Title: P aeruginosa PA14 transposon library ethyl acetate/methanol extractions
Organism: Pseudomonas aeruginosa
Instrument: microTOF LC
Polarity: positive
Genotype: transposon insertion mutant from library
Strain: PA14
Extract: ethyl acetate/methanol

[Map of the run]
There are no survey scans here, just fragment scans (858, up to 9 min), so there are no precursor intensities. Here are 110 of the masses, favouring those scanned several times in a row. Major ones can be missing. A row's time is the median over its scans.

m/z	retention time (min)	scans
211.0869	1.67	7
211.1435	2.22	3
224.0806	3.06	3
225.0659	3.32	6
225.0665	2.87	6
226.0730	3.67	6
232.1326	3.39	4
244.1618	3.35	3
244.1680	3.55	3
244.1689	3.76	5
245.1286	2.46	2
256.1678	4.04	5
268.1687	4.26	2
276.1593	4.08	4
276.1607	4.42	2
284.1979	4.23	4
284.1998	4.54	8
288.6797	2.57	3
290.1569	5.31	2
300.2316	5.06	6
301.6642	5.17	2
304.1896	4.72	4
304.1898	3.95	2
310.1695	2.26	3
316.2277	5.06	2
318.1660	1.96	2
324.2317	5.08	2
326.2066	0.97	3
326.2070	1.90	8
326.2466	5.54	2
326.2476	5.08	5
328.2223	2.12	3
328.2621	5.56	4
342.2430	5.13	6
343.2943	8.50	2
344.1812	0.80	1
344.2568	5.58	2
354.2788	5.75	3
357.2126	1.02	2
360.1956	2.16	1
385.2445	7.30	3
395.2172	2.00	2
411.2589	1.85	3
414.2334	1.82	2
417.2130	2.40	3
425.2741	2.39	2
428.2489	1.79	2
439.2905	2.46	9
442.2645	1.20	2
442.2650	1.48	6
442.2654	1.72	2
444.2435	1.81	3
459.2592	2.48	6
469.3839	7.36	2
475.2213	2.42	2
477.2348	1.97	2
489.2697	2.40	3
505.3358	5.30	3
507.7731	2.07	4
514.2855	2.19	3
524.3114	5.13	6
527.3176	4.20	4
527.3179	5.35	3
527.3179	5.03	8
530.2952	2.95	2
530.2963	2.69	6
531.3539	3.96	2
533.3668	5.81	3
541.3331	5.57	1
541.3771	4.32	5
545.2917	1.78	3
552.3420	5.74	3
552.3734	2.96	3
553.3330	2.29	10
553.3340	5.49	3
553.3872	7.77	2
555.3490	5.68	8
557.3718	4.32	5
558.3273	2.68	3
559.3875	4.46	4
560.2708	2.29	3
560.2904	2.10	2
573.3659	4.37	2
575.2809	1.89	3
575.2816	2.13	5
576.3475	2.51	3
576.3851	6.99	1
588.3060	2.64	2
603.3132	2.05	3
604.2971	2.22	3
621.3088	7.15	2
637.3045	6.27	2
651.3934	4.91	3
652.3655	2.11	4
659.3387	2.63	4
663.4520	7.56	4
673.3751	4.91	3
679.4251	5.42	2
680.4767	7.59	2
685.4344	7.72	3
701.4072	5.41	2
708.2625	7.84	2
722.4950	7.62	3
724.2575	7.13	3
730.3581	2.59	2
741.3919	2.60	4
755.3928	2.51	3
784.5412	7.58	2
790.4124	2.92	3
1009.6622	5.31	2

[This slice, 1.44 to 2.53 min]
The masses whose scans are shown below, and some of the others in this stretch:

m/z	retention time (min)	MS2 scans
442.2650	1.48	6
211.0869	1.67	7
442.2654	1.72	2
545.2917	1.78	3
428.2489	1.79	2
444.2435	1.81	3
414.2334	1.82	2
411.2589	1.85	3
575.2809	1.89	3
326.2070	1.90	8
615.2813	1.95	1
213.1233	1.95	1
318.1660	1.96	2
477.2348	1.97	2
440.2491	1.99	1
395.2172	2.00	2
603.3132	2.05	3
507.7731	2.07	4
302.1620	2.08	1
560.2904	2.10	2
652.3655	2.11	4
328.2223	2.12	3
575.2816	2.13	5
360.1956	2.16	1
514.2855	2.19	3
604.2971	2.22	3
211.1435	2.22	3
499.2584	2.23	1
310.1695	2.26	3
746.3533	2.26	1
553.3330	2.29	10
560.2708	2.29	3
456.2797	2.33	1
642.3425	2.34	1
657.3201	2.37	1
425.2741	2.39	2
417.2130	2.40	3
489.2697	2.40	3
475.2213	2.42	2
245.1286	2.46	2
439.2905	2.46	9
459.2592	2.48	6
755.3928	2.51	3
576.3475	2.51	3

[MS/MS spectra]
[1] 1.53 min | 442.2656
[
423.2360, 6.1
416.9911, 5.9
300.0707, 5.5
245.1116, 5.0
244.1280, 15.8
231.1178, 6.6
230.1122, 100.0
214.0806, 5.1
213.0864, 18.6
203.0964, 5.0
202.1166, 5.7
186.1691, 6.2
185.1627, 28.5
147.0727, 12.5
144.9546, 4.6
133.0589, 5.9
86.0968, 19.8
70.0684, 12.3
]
C20H36N5O6+; most likely C20H35N5O6 as [M+H]+. No structure assigned. (p = 0.93).
Annotated peaks: 86.0968 C5H12N+; 186.1691 C8H20N5+; 202.1166 C8H16N3O3+; 213.0864 C9H13N2O4+; 245.1116 C10H17N2O5+
Structure candidates for C20H35N5O6 [M+H]+, most likely first: CCC(C)C(N)C(=O)NC(C(=O)N1CCCC1C(=O)NC(CC(N)=O)C(=O)O)C(C)C (in silico) 8%; CC(C)CC(N)C(=O)NC(C(=O)N1CCCC1C(=O)NC(CC(N)=O)C(=O)O)C(C)C (in silico) 4%; none of these 88%

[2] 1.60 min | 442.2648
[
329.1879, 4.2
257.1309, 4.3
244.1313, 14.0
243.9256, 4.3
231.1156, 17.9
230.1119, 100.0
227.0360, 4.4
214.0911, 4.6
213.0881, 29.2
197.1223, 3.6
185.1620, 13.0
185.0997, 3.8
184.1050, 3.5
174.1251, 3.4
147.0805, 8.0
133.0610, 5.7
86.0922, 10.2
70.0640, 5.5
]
C20H36N5O6+; most likely C20H35N5O6 as [M+H]+. No structure assigned. (p = 0.93).
Annotated peaks: 70.0640 C4H8N+; 133.0610 C4H9N2O3+; 147.0805 C10H11O+; 213.0881 C9H13N2O4+; 244.1313 C10H18N3O4+; 329.1879 C19H25N2O3+
Structure candidates for C20H35N5O6 [M+H]+, most likely first: CCC(C)C(N)C(=O)NC(C(=O)N1CCCC1C(=O)NC(CC(N)=O)C(=O)O)C(C)C (in silico) 8%; CC(C)CC(N)C(=O)NC(C(=O)N1CCCC1C(=O)NC(CC(N)=O)C(=O)O)C(C)C (in silico) 4%; none of these 88%

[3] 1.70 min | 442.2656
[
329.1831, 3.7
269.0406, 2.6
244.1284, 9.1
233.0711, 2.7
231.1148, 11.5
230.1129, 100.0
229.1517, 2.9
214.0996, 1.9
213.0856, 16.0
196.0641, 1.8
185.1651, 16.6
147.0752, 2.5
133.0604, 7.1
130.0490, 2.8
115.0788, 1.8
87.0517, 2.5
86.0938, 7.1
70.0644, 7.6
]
C20H36N5O6+; most likely C20H35N5O6 as [M+H]+. No structure assigned. (p = 0.94).
Annotated peaks: 70.0644 C4H8N+; 133.0604 C4H9N2O3+; 185.1651 C10H21N2O+; 213.0856 C9H13N2O4+; 230.1129 C9H16N3O4+; 244.1284 C10H18N3O4+
Structure candidates for C20H35N5O6 [M+H]+, most likely first: CCC(C)C(N)C(=O)NC(C(=O)N1CCCC1C(=O)NC(CC(N)=O)C(=O)O)C(C)C (in silico) 8%; CC(C)CC(N)C(=O)NC(C(=O)N1CCCC1C(=O)NC(CC(N)=O)C(=O)O)C(C)C (in silico) 4%; none of these 88%

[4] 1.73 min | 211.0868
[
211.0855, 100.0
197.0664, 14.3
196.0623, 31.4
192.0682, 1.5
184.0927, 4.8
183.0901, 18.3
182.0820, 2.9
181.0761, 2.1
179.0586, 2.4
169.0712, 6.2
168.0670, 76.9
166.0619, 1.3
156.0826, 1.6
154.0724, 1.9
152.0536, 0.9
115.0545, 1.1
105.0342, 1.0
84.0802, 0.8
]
Best structure, with high confidence: Pyocyanin, C[n+]1c2ccccc2nc2c([O-])cccc21 (C13H10N2O, [M+H]+). (p = 0.90). Class: Diazanaphthalenes.
Annotated peaks: 183.0901 C12H11N2+ loss of CO; 211.0855 C13H11N2O+ precursor
Structure candidates for C13H10N2O [M+H]+, most likely first: Pyocyanin, C[n+]1c2ccccc2nc2c([O-])cccc21 90%; none of these 10%

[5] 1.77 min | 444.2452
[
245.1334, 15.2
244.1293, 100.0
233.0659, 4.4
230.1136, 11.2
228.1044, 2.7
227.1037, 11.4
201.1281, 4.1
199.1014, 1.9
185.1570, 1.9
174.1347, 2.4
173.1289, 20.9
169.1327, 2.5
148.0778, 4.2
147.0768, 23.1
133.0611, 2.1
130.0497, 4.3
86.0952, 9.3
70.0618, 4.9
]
C19H34N5O7+; most likely C19H33N5O7 as [M+H]+. No structure assigned. (p = 0.97).
Annotated peaks: 86.0952 C5H12N+; 130.0497 C5H8NO3+; 147.0768 C5H11N2O3+; 173.1289 C8H17N2O2+; 201.1281 C14H17O+; 227.1037 C10H15N2O4+; 230.1136 C9H16N3O4+; 244.1293 C10H18N3O4+
Structure candidates for C19H33N5O7 [M+H]+, most likely first: CCC(C)C(NC(=O)C(N)CO)C(=O)N1CCCC1C(=O)NC(CCC(N)=O)C(=O)O (in silico) 13%; CC(C)CC(NC(=O)C(N)CO)C(=O)N1CCCC1C(=O)NC(CCC(N)=O)C(=O)O (in silico) 6%; none of these 81%

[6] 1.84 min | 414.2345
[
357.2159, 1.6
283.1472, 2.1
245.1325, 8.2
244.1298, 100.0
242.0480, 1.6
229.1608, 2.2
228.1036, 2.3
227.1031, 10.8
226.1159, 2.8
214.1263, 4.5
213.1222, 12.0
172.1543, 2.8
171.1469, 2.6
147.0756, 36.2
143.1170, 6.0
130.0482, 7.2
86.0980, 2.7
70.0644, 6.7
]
C18H32N5O6+; most likely C18H31N5O6 as [M+H]+. No structure assigned. (p = 0.96). Class: Polypeptides.
Annotated peaks: 70.0644 C4H8N+; 143.1170 C7H15N2O+; 147.0756 C5H11N2O3+; 213.1222 C10H17N2O3+; 227.1031 C10H15N2O4+; 244.1298 C10H18N3O4+
Structure candidates for C18H31N5O6 [M+H]+, most likely first: CCC(C)C(NC(=O)CN)C(=O)N1CCCC1C(=O)NC(CCC(N)=O)C(=O)O (in silico) 11%; CC(C)CC(NC(=O)CN)C(=O)N1CCCC1C(=O)NC(CCC(N)=O)C(=O)O (in silico) 5%; none of these 84%

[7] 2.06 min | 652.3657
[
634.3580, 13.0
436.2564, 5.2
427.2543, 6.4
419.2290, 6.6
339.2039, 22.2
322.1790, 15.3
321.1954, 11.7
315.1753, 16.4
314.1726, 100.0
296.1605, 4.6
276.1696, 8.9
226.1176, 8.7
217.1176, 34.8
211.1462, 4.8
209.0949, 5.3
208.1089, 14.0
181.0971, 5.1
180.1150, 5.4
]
C30H50N7O9+; most likely C30H49N7O9 as [M+H]+. No structure assigned. (p = 0.90). Class: Polypeptides.
Annotated peaks: 181.0971 C9H13N2O2+; 208.1089 C10H14N3O2+; 209.0949 C15H13O+; 226.1176 C10H16N3O3+; 634.3580 C30H48N7O8+ loss of H2O
Structure candidates for C30H49N7O9 [M+H]+, most likely first: CC(C)CC(NC(=O)C1CCCN1C(=O)C(N)CCC(N)=O)C(=O)N1CCCC1C(=O)N1CCCC1C(=O)NC(C(=O)O)C(C)O (in silico) 13%; none of these 87%

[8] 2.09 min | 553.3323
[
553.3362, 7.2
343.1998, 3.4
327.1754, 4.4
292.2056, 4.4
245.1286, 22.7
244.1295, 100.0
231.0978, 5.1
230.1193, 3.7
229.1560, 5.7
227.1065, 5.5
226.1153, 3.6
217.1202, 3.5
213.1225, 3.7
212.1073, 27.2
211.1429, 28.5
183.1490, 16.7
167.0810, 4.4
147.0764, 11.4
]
C26H45N6O7+; most likely C26H44N6O7 as [M+H]+. No structure assigned. (p = 0.95).
Annotated peaks: 147.0764 C5H11N2O3+; 167.0810 C8H11N2O2+; 183.1490 C10H19N2O+; 211.1429 C11H19N2O2+; 212.1073 C14H14NO+; 244.1295 C10H18N3O4+; 245.1286 C14H17N2O2+; 292.2056 C21H26N+; 327.1754 C13H23N6O4+; 553.3362 C26H45N6O7+ precursor

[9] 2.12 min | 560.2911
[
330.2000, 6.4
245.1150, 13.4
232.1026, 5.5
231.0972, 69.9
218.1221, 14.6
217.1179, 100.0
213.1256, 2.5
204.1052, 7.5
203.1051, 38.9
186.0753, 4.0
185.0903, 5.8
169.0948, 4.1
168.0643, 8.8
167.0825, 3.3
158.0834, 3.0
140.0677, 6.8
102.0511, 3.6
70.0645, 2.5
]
C24H42N5O10+; most likely C24H41N5O10 as [M+H]+. No structure assigned. (p = 0.97). Class: Polypeptides.
Annotated peaks: 168.0643 C8H10NO3+; 217.1179 C9H17N2O4+; 231.0972 C9H15N2O5+
Structure candidates for C24H41N5O10 [M+H]+, most likely first: CCC(C)C(NC(=O)C(CCC(=O)O)NC(=O)C(N)C(C)O)C(=O)N1CCCC1C(=O)NC(C(=O)O)C(C)O (in silico) 12%; CC(C)CC(NC(=O)C(CCC(=O)O)NC(=O)C(N)C(C)O)C(=O)N1CCCC1C(=O)NC(C(=O)O)C(C)O (in silico) 7%; none of these 81%

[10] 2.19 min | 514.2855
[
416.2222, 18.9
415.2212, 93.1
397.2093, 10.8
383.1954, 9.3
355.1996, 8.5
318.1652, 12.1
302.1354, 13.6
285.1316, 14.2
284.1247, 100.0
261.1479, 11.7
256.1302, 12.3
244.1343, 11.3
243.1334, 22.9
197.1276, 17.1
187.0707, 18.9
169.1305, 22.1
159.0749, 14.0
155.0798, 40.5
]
C23H40N5O8+; most likely C23H39N5O8 as [M+H]+. No structure assigned. (p = 0.95).
Annotated peaks: 187.0707 C7H11N2O4+; 197.1276 C10H17N2O2+; 243.1334 C11H19N2O4+; 261.1479 C16H21O3+; 284.1247 C12H18N3O5+; 302.1354 C12H20N3O6+; 397.2093 C18H29N4O6+; 415.2212 C18H31N4O7+ loss of C5H9NO

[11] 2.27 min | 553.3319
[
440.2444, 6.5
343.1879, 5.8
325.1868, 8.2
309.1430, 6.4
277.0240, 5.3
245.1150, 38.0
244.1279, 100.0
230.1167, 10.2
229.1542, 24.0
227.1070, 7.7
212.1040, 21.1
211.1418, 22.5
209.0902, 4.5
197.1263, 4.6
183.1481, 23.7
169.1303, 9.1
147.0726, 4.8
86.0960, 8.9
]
C26H45N6O7+; most likely C26H44N6O7 as [M+H]+. No structure assigned. (p = 0.96).
Annotated peaks: 86.0960 C5H12N+; 183.1481 C10H19N2O+; 212.1040 C9H14N3O3+; 227.1070 C15H15O2+; 229.1542 C11H21N2O3+; 230.1167 C14H16NO2+
Structure candidates for C26H44N6O7 [M+H]+, most likely first: CC(C)CC(N)C(=O)N1CCCC1C(=O)NC(C(=O)N1CCCC1C(=O)NC(CCC(N)=O)C(=O)O)C(C)C 48%; CCC(C)C(N)C(=O)N1CCCC1C(=O)NC(C(=O)N1CCCC1C(=O)NC(CCC(N)=O)C(=O)O)C(C)C (in silico) 6%; none of these 46%

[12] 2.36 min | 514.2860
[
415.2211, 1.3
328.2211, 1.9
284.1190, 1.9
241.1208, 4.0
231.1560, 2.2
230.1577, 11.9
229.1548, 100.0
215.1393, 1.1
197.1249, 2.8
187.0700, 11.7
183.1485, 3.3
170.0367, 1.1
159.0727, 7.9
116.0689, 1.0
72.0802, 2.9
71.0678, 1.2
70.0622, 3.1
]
Composition C23H40N5O8+; not identified further. (p = 0.99).
Annotated peaks: 229.1548 C11H21N2O3+

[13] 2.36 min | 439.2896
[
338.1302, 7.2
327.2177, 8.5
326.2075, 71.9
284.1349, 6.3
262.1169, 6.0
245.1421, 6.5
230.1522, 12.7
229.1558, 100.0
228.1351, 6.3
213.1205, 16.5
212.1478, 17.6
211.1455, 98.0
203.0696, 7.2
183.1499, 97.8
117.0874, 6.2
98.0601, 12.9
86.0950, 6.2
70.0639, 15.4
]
C22H39N4O5+; most likely C22H38N4O5 as [M+H]+. No structure assigned. (p = 0.94). Class: Polypeptides.
Annotated peaks: 70.0639 C4H8N+; 86.0950 C5H12N+; 98.0601 C5H8NO+; 183.1499 C10H19N2O+; 203.0696 C12H11O3+; 211.1455 C11H19N2O2+; 213.1205 C5H17N4O5+; 228.1351 C10H18N3O3+; 229.1558 C11H21N2O3+
Structure candidates for C22H38N4O5 [M+H]+, most likely first: CC(C)CC(N)C(=O)N1CCCC1C(=O)N1CCCC1C(=O)NC(CC(C)C)C(=O)O 9%; CCC(C)C(N)C(=O)N1CCCC1C(=O)N1CCCC1C(=O)NC(CC(C)C)C(=O)O (in silico) 7%; CCC(C)C(NC(=O)C1CCCN1C(=O)C1CCCN1C(=O)C(N)CC(C)C)C(=O)O (in silico) 4%; CCC(C)C(N)C(=O)N1CCCC1C(=O)N1CCCC1C(=O)NC(C(=O)O)C(C)CC (in silico) 4%; none of these 76%

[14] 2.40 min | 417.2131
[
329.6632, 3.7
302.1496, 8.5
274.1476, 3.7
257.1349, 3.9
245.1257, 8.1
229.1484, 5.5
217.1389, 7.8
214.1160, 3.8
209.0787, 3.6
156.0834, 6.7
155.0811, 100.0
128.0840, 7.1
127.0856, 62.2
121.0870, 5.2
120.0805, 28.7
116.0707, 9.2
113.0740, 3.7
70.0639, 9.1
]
C21H29N4O5+; most likely C21H28N4O5 as [M+H]+. No structure assigned. (p = 0.95). Class: Polypeptides.
Annotated peaks: 70.0639 C4H8N+; 116.0707 C5H10NO2+; 120.0805 C8H10N+; 121.0870 C5H13O3+; 127.0856 C6H11N2O+; 155.0811 C7H11N2O2+; 302.1496 C16H20N3O3+
Structure candidates for C21H28N4O5 [M+H]+, most likely first: NCC(=O)N1CCCC1C(=O)NC(Cc1ccccc1)C(=O)N1CCCC1C(=O)O (in silico) 21%; none of these 79%

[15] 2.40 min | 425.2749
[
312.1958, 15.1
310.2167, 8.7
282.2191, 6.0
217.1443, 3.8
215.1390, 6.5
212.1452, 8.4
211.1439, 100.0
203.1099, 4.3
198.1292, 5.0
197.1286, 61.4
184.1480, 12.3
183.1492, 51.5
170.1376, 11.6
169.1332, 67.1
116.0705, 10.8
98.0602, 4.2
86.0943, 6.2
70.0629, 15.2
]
C21H37N4O5+; most likely C21H36N4O5 as [M+H]+. No structure assigned. (p = 0.97).
Annotated peaks: 98.0602 C5H8NO+; 116.0705 C5H10NO2+; 169.1332 C9H17N2O+; 183.1492 C10H19N2O+; 197.1286 C10H17N2O2+; 211.1439 C11H19N2O2+; 215.1390 C10H19N2O3+; 312.1958 C20H26NO2+
Structure candidates for C21H36N4O5 [M+H]+, most likely first: CC(C)CC(N)C(=O)N1CCCC1C(=O)NC(C(=O)N1CCCC1C(=O)O)C(C)C (in silico) 14%; CCC(C)C(N)C(=O)N1CCCC1C(=O)NC(C(=O)N1CCCC1C(=O)O)C(C)C (in silico) 4%; none of these 82%

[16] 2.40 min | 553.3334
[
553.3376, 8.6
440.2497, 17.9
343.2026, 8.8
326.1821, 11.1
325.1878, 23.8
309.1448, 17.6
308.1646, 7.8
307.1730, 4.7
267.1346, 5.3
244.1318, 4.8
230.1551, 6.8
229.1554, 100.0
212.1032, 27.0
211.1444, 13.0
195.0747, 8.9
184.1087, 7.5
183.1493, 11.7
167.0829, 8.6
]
C26H45N6O7+; most likely C26H44N6O7 as [M+H]+. No structure assigned. (p = 0.99).
Annotated peaks: 167.0829 C8H11N2O2+; 183.1493 C10H19N2O+; 184.1087 C8H14N3O2+; 211.1444 C11H19N2O2+; 212.1032 C9H14N3O3+; 229.1554 C11H21N2O3+; 230.1551 C15H20NO+; 309.1448 C15H21N2O5+; 325.1878 C15H25N4O4+; 326.1821 C14H24N5O4+; 553.3376 C26H45N6O7+ precursor

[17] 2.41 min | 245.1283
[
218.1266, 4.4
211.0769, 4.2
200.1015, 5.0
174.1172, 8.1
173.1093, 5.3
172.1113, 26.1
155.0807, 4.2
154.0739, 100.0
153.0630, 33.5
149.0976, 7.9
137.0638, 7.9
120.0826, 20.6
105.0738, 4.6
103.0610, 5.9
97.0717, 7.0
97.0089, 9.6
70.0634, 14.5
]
C14H17N2O2+; most likely C14H16N2O2 as [M+H]+. No structure assigned. (p = 0.92). Class: Carboxylic acids and derivatives.
Annotated peaks: 70.0634 C4H8N+; 120.0826 C8H10N+; 149.0976 C10H13O+ loss of C4H4N2O; 155.0807 C7H11N2O2+ loss of C7H6; 172.1113 C12H14N+ loss of C2H3NO2; 173.1093 C11H13N2+ loss of C3H4O2
Structure candidates, most likely first: cyclo(L-Phe-D-Pro), O=C1NC(Cc2ccccc2)C(=O)N2CCCC12 as [M+H]+ 32%; Prolylyphenylalanine, O=C(O)C(Cc1ccccc1)NC(=O)C1CCCN1 as [M+H-H2O]+ 8%; none of these 60%

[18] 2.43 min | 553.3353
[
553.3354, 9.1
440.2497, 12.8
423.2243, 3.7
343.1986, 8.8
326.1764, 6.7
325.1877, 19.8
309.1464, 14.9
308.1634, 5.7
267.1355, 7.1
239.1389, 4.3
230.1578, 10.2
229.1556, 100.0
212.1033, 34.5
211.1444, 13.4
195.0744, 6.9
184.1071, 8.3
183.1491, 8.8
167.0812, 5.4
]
C26H45N6O7+; most likely C26H44N6O7 as [M+H]+. No structure assigned. (p = 1.00).
Annotated peaks: 167.0812 C8H11N2O2+; 183.1491 C10H19N2O+; 184.1071 C8H14N3O2+; 211.1444 C11H19N2O2+; 212.1033 C9H14N3O3+; 229.1556 C11H21N2O3+; 239.1389 C12H19N2O3+; 308.1634 C15H22N3O4+; 309.1464 C15H21N2O5+; 325.1877 C15H25N4O4+; 553.3354 C26H45N6O7+ precursor

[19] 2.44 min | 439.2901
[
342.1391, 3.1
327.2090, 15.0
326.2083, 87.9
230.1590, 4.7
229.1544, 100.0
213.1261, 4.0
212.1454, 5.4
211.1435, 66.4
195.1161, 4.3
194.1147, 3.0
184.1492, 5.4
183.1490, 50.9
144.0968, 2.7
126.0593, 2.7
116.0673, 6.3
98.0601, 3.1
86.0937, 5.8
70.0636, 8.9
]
C22H39N4O5+; most likely C22H38N4O5 as [M+H]+. No structure assigned. (p = 0.98). Class: Polypeptides.
Annotated peaks: 70.0636 C4H8N+; 183.1490 C10H19N2O+; 195.1161 C15H15+; 211.1435 C11H19N2O2+; 213.1261 C15H17O+; 229.1544 C11H21N2O3+
Structure candidates for C22H38N4O5 [M+H]+, most likely first: CC(C)CC(N)C(=O)N1CCCC1C(=O)N1CCCC1C(=O)NC(CC(C)C)C(=O)O 9%; CCC(C)C(N)C(=O)N1CCCC1C(=O)N1CCCC1C(=O)NC(CC(C)C)C(=O)O (in silico) 7%; CCC(C)C(NC(=O)C1CCCN1C(=O)C1CCCN1C(=O)C(N)CC(C)C)C(=O)O (in silico) 4%; CCC(C)C(N)C(=O)N1CCCC1C(=O)N1CCCC1C(=O)NC(C(=O)O)C(C)CC (in silico) 4%; none of these 76%

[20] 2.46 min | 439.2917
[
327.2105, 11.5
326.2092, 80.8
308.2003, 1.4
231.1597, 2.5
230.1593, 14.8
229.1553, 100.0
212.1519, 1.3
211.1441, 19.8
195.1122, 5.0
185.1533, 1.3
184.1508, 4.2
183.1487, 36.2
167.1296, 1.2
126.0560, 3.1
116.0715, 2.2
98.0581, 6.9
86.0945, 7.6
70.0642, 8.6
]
C22H39N4O5+; most likely C22H38N4O5 as [M+H]+. No structure assigned. (p = 1.00). Class: Polypeptides.
Annotated peaks: 70.0642 C4H8N+; 86.0945 C5H12N+; 183.1487 C10H19N2O+; 195.1122 C10H15N2O2+; 211.1441 C11H19N2O2+; 229.1553 C11H21N2O3+
Structure candidates for C22H38N4O5 [M+H]+, most likely first: CC(C)CC(N)C(=O)N1CCCC1C(=O)N1CCCC1C(=O)NC(CC(C)C)C(=O)O 13%; CCC(C)C(N)C(=O)N1CCCC1C(=O)N1CCCC1C(=O)NC(CC(C)C)C(=O)O (in silico) 6%; CCC(C)C(N)C(=O)N1CCCC1C(=O)N1CCCC1C(=O)NC(C(=O)O)C(C)CC (in silico) 5%; CCC(C)C(NC(=O)C1CCCN1C(=O)C1CCCN1C(=O)C(N)CC(C)C)C(=O)O (in silico) 4%; none of these 72%

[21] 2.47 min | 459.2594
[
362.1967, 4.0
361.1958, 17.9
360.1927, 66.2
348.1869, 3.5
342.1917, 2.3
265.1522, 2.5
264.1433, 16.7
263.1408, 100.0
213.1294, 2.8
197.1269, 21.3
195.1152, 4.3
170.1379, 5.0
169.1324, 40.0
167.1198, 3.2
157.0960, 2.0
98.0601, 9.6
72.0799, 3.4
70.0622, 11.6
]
C24H35N4O5+; most likely C24H34N4O5 as [M+H]+. No structure assigned. (p = 0.98). Class: Polypeptides.
Annotated peaks: 98.0601 C5H8NO+; 169.1324 C9H17N2O+; 195.1152 C15H15+; 197.1269 C10H17N2O2+; 360.1927 C19H26N3O4+ loss of C5H9NO
Structure candidates for C24H34N4O5 [M+H]+, most likely first: CC(C)C(N)C(=O)N1CCCC1C(=O)N1CCCC1C(=O)NC(Cc1ccccc1)C(=O)O (in silico) 23%; none of these 77%

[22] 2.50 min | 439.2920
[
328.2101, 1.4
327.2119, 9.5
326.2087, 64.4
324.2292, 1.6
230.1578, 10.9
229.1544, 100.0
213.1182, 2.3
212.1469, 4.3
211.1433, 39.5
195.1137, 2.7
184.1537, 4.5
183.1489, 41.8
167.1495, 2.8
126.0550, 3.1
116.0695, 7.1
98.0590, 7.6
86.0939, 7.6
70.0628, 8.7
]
C22H39N4O5+; most likely C22H38N4O5 as [M+H]+. No structure assigned. (p = 0.98). Class: Polypeptides.
Annotated peaks: 98.0590 C5H8NO+; 116.0695 C5H10NO2+; 183.1489 C10H19N2O+; 211.1433 C11H19N2O2+; 229.1544 C11H21N2O3+
Structure candidates for C22H38N4O5 [M+H]+, most likely first: CC(C)CC(N)C(=O)N1CCCC1C(=O)N1CCCC1C(=O)NC(CC(C)C)C(=O)O 9%; CCC(C)C(N)C(=O)N1CCCC1C(=O)N1CCCC1C(=O)NC(CC(C)C)C(=O)O (in silico) 7%; CCC(C)C(NC(=O)C1CCCN1C(=O)C1CCCN1C(=O)C(N)CC(C)C)C(=O)O (in silico) 4%; CCC(C)C(N)C(=O)N1CCCC1C(=O)N1CCCC1C(=O)NC(C(=O)O)C(C)CC (in silico) 4%; none of these 76%

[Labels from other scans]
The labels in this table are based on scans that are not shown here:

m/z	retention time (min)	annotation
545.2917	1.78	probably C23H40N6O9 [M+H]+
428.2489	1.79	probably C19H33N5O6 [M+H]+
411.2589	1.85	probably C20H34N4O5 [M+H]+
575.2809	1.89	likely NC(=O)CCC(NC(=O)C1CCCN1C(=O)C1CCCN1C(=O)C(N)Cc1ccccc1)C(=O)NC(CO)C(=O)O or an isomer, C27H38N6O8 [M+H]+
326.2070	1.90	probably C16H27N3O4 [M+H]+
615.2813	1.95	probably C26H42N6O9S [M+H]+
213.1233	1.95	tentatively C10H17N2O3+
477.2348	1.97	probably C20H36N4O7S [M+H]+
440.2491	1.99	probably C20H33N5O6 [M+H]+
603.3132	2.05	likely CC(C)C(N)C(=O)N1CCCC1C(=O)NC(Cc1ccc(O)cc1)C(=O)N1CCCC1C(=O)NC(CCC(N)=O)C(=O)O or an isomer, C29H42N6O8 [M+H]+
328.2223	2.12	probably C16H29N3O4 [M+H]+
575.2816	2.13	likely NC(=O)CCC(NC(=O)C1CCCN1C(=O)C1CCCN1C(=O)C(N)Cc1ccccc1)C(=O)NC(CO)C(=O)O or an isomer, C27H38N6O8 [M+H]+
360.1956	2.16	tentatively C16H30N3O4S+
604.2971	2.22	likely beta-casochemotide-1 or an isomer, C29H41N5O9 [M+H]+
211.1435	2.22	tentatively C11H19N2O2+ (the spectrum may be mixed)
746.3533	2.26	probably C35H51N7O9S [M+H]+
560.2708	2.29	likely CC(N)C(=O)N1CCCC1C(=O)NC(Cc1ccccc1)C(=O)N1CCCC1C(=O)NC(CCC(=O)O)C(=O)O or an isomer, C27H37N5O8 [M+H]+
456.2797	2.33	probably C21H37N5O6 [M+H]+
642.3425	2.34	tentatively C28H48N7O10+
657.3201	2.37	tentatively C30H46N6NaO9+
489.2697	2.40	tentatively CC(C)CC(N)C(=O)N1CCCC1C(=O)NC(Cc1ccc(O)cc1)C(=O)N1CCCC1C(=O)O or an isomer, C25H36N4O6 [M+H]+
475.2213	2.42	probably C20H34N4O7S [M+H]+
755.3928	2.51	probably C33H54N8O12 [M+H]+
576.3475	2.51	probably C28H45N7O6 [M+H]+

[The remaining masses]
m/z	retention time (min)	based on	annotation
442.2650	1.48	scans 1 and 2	probably C20H35N5O6 [M+H]+
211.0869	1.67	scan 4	Pyocyanin, C13H10N2O [M+H]+
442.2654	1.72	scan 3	probably C20H35N5O6 [M+H]+
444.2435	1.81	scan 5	probably C19H33N5O7 [M+H]+
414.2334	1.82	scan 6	probably C18H31N5O6 [M+H]+
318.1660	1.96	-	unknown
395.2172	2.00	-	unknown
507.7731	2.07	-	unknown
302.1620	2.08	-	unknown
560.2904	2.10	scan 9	probably C24H41N5O10 [M+H]+
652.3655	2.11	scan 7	probably C30H49N7O9 [M+H]+
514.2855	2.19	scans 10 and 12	probably C23H39N5O8 [M+H]+
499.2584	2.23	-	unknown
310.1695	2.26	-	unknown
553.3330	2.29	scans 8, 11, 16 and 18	probably C26H44N6O7 [M+H]+
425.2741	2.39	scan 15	probably C21H36N4O5 [M+H]+
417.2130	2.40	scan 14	probably C21H28N4O5 [M+H]+
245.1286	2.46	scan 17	probably C14H16N2O2 [M+H]+
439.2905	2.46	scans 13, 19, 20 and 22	probably C22H38N4O5 [M+H]+
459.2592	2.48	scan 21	probably C24H34N4O5 [M+H]+